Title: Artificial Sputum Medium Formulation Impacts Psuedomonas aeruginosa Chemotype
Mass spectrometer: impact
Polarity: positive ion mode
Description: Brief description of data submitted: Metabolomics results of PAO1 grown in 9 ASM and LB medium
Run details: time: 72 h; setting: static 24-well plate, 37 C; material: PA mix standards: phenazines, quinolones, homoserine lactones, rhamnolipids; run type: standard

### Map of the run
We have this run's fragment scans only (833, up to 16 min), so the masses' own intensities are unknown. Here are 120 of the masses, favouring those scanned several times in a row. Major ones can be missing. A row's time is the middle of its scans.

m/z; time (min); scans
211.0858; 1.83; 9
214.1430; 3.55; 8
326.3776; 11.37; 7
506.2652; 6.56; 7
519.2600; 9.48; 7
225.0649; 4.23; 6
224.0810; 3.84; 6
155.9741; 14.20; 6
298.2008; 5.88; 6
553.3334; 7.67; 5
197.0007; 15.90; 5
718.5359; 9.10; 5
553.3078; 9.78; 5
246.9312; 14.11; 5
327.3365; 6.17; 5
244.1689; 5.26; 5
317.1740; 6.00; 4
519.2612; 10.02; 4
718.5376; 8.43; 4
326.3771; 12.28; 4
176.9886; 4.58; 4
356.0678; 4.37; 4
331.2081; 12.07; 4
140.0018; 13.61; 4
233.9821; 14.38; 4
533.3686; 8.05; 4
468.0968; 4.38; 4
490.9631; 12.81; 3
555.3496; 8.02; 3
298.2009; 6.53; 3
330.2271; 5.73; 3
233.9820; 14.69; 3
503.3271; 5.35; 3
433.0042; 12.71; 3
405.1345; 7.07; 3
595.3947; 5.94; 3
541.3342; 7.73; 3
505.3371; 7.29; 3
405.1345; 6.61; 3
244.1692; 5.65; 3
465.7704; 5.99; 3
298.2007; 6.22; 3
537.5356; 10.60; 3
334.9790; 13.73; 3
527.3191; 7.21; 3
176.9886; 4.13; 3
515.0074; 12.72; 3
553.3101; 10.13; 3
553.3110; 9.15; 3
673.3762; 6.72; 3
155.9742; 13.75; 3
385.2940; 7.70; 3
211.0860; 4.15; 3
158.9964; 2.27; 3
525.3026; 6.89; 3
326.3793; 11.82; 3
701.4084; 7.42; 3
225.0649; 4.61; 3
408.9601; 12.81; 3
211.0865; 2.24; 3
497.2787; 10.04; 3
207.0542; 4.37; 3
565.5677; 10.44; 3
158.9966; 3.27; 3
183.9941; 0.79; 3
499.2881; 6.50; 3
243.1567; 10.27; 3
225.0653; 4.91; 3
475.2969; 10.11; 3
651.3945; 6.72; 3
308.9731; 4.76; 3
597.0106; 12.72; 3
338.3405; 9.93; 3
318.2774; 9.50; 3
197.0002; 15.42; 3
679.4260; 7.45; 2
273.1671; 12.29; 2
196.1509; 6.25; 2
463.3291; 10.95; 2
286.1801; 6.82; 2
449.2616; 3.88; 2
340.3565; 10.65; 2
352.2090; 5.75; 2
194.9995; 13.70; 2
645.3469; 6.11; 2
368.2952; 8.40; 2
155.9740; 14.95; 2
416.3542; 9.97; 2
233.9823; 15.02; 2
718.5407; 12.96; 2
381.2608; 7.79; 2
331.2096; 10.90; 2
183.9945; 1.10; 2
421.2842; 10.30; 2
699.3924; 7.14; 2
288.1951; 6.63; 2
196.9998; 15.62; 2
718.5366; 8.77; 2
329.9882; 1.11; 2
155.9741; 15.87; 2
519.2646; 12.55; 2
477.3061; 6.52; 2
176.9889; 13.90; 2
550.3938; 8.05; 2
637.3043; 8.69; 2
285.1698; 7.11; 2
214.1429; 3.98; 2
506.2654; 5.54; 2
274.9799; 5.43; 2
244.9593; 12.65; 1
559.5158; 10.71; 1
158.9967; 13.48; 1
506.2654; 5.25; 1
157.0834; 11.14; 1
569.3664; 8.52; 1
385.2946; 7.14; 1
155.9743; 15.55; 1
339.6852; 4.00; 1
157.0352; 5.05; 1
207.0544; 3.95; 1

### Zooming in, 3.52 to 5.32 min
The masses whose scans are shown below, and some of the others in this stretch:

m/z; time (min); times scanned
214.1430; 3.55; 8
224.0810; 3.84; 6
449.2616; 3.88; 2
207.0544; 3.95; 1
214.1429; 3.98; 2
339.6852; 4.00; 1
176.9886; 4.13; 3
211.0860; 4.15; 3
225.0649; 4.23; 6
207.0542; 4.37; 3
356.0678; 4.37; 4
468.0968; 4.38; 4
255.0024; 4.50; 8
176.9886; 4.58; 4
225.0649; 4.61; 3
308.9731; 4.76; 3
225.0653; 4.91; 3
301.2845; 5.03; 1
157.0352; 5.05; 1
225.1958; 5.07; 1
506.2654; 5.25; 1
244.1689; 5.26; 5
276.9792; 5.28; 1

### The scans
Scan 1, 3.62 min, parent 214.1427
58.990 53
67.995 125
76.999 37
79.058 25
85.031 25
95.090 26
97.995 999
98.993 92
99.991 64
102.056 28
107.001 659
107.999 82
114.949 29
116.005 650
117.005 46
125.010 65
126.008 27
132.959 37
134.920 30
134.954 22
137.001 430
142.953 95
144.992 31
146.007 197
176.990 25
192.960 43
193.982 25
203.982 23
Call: The ion is C11H20NO3+. This scan alone may not settle the call. Much of the strong signal is not assigned to this ion.

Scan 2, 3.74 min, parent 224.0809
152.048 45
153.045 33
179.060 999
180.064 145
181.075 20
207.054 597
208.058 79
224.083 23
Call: phenazine-1-carboxamide, C13H9N3O, [M+H]+, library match (level 2). SMILES NC(=O)c1cccc2nc3ccccc3nc12. Belongs to Organoheterocyclic compounds / Diazanaphthalenes.
Assigned peaks: m/z 179.060 C12H7N2+; m/z 207.054 C13H7N2O+; m/z 224.083 C13H10N3O+ (precursor)

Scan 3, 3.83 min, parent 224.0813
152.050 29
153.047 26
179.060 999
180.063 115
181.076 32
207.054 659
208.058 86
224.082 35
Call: Neutral formula C13H9N3O ([M+H]+); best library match phenazine-1-carboxamide, SMILES c12ccccc1nc1cccc(C(N)=O)c1n2. Class: Organoheterocyclic compounds / Diazanaphthalenes.
Assigned peaks: m/z 152.050 C11H6N+; m/z 179.060 C12H7N2+; m/z 207.054 C13H7N2O+; m/z 224.082 C13H10N3O+ (precursor)

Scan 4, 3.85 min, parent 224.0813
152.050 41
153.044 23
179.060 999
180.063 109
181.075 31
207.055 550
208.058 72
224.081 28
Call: Level 2: phenazine-1-carboxamide | C13H9N3O | [M+H]+ | NC(=O)c1cccc2nc3ccccc3nc12. Class: Organoheterocyclic compounds > Diazanaphthalenes.
Assigned peaks: m/z 152.050 C11H6N+; m/z 179.060 C12H7N2+; m/z 207.055 C13H7N2O+; m/z 224.081 C13H10N3O+ (precursor)

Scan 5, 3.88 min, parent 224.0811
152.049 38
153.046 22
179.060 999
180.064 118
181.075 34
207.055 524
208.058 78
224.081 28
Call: [M+H]+ of C13H9N3O: phenazine-1-carboxamide, NC(=O)c1cccc2nc3ccccc3nc12. (p = 0.94). Likely class: Diazanaphthalenes.
Ranked candidates for C13H9N3O [M+H]+: phenazine-1-carboxamide, NC(=O)c1cccc2nc3ccccc3nc12, p=94%; not listed, p=6%
Assigned peaks: m/z 179.060 C12H7N2+; m/z 207.055 C13H7N2O+; m/z 224.081 C13H10N3O+ (precursor)

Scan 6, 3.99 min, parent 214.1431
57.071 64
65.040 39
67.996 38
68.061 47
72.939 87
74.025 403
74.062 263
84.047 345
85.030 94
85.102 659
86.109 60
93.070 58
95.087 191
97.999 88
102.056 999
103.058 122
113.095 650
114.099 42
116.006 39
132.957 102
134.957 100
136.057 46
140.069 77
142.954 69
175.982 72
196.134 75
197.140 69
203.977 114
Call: Tentative composition C11H20NO3+. The call may need more than this one scan.

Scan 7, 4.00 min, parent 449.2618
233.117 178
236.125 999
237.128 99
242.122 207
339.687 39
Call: Tentatively C7-HSL, CCCCCCC(=O)NC1CCOC1=O or a related isomer (C11H19NO3, [2M+Na]+). This ion alone may not settle the call. (p = 0.63).
Assigned peaks: m/z 233.117 C14H17O3+

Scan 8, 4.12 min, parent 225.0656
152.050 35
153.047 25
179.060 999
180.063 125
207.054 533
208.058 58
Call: [M+H]+, C13H8N2O2, O=C(O)c1cccc2nc3ccccc3nc12, phenazine-1-carboxylic acid [level 2]. Class: Organoheterocyclic compounds > Diazanaphthalenes.
Assigned peaks: m/z 152.050 C11H6N+; m/z 179.060 C12H7N2+; m/z 207.054 C13H7N2O+

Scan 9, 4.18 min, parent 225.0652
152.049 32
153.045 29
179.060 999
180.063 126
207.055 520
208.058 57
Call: phenazine-1-carboxylic acid, C13H8N2O2, [M+H]+, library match (level 2). SMILES O=C(O)c1cccc2nc3ccccc3nc12. (Organoheterocyclic compounds / Diazanaphthalenes).
Assigned peaks: m/z 152.049 C11H6N+; m/z 179.060 C12H7N2+; m/z 207.055 C13H7N2O+

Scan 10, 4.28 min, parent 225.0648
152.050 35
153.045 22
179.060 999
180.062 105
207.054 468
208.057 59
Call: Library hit: phenazine-1-carboxylic acid; C13H8N2O2; [M+H]+; C(=O)(O)c1cccc2nc3ccccc3nc12. Class: Organoheterocyclic compounds > Diazanaphthalenes.
Assigned peaks: m/z 152.050 C11H6N+; m/z 179.060 C12H7N2+; m/z 207.054 C13H7N2O+

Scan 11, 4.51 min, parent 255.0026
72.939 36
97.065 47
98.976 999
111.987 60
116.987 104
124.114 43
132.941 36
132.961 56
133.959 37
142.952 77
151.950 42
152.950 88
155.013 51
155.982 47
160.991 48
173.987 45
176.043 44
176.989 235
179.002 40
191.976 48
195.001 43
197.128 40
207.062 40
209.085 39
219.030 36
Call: Reads as inorganic or metal-containing ion. (p = 0.80)

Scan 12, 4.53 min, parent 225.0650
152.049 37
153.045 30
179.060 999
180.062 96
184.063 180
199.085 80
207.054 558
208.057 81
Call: [M+H]+, C13H8N2O2, O=C(O)c1cccc2nc3ccccc3nc12, phenazine-1-carboxylic acid [level 2]. Class: Organoheterocyclic compounds / Diazanaphthalenes.
Assigned peaks: m/z 152.049 C11H6N+; m/z 179.060 C12H7N2+

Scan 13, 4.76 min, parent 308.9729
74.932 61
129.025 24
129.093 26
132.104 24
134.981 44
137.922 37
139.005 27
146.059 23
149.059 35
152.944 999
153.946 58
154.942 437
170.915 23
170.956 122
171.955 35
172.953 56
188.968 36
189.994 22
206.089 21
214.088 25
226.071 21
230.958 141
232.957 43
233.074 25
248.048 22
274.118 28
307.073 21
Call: Reads as inorganic or metal-containing ion. (p = 0.80)

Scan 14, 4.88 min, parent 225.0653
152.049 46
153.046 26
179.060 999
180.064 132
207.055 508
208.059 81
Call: Level 2: phenazine-1-carboxylic acid | C13H8N2O2 | [M+H]+ | O=C(O)c1cccc2nc3ccccc3nc12. Compound class: Organoheterocyclic compounds > Diazanaphthalenes.
Assigned peaks: m/z 152.049 C11H6N+; m/z 179.060 C12H7N2+; m/z 207.055 C13H7N2O+

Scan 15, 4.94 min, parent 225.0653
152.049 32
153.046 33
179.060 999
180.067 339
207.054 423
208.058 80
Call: [M+H]+ of C13H8N2O2: phenazine-1-carboxylic acid, O=C(O)c1cccc2nc3ccccc3nc12. (p = 0.96). Likely class: Diazanaphthalenes.
Ranked candidates for C13H8N2O2 [M+H]+: phenazine-1-carboxylic acid, O=C(O)c1cccc2nc3ccccc3nc12, p=96%; not listed, p=4%
Assigned peaks: m/z 179.060 C12H7N2+

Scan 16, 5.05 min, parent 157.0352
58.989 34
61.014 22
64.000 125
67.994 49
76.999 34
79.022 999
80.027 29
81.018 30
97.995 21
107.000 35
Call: Tentative composition C4H13O2S2+. The call may need more than this one scan.

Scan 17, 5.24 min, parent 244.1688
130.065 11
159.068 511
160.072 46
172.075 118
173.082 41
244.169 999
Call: [M+H]+ of C16H21NO: HHQ, CCCCCCCc1cc(=O)c2ccccc2[nH]1. (p = 1.00). Likely class: Quinolines and derivatives.
Ranked candidates for C16H21NO [M+H]+: HHQ, CCCCCCCc1cc(=O)c2ccccc2[nH]1, p=100%; not listed, p=0%
Assigned peaks: m/z 159.068 C10H9NO+•; m/z 172.075 C11H10NO+ from *CCc1cc(=O)c2ccccc2[nH]1; m/z 244.169 C16H22NO+ (precursor)

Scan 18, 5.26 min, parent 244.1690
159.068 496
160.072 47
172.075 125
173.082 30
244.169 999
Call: [M+H]+ of C16H21NO: HHQ, CCCCCCCc1cc(=O)c2ccccc2[nH]1. (p = 1.00). Likely class: Quinolines and derivatives.
Ranked candidates for C16H21NO [M+H]+: HHQ, CCCCCCCc1cc(=O)c2ccccc2[nH]1, p=100%; not listed, p=0%
Assigned peaks: m/z 159.068 C10H9NO+•; m/z 172.075 C11H10NO+ from *CCc1cc(=O)c2ccccc2[nH]1; m/z 244.169 C16H22NO+ (precursor)

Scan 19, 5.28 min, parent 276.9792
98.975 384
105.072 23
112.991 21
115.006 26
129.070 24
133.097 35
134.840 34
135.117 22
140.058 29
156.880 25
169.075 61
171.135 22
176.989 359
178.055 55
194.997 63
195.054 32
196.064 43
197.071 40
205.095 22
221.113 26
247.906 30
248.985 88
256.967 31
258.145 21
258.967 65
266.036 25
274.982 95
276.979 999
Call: Precursor loses CO to 248.985.

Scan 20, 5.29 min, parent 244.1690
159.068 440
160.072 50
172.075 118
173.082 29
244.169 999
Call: [M+H]+ of C16H21NO: HHQ, CCCCCCCc1cc(=O)c2ccccc2[nH]1. (p = 1.00). Likely class: Quinolines and derivatives.
Ranked candidates for C16H21NO [M+H]+: HHQ, CCCCCCCc1cc(=O)c2ccccc2[nH]1, p=100%; not listed, p=0%
Assigned peaks: m/z 159.068 C10H9NO+•; m/z 172.075 C11H10NO+ from *CCc1cc(=O)c2ccccc2[nH]1; m/z 244.169 C16H22NO+ (precursor)

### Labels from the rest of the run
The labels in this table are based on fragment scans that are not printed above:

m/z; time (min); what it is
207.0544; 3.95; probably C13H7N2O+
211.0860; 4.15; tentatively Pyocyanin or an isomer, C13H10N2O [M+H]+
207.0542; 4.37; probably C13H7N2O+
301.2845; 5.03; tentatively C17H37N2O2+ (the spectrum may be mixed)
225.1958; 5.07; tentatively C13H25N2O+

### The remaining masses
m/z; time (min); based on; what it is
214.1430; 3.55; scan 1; probably C11H20NO3+ (the spectrum may be mixed)
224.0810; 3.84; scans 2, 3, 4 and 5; putatively phenazine-1-carboxamide, C13H9N3O [M+H]+
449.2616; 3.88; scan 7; tentatively C7-HSL or an isomer, C11H19NO3 [2M+Na]+
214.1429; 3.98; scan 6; tentatively C11H20NO3+
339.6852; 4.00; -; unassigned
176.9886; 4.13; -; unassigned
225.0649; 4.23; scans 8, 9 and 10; putatively phenazine-1-carboxylic acid, C13H8N2O2 [M+H]+
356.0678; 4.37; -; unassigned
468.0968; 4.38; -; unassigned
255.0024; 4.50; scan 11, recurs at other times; probably an inorganic or metal-containing ion (perhaps background, or a peak's tail)
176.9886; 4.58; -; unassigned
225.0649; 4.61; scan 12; putatively phenazine-1-carboxylic acid, C13H8N2O2 [M+H]+
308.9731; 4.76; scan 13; probably an inorganic or metal-containing ion
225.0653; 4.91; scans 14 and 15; putatively phenazine-1-carboxylic acid, C13H8N2O2 [M+H]+
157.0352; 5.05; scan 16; tentatively C4H13O2S2+
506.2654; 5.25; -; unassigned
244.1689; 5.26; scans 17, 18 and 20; HHQ, C16H21NO [M+H]+
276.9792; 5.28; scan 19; unassigned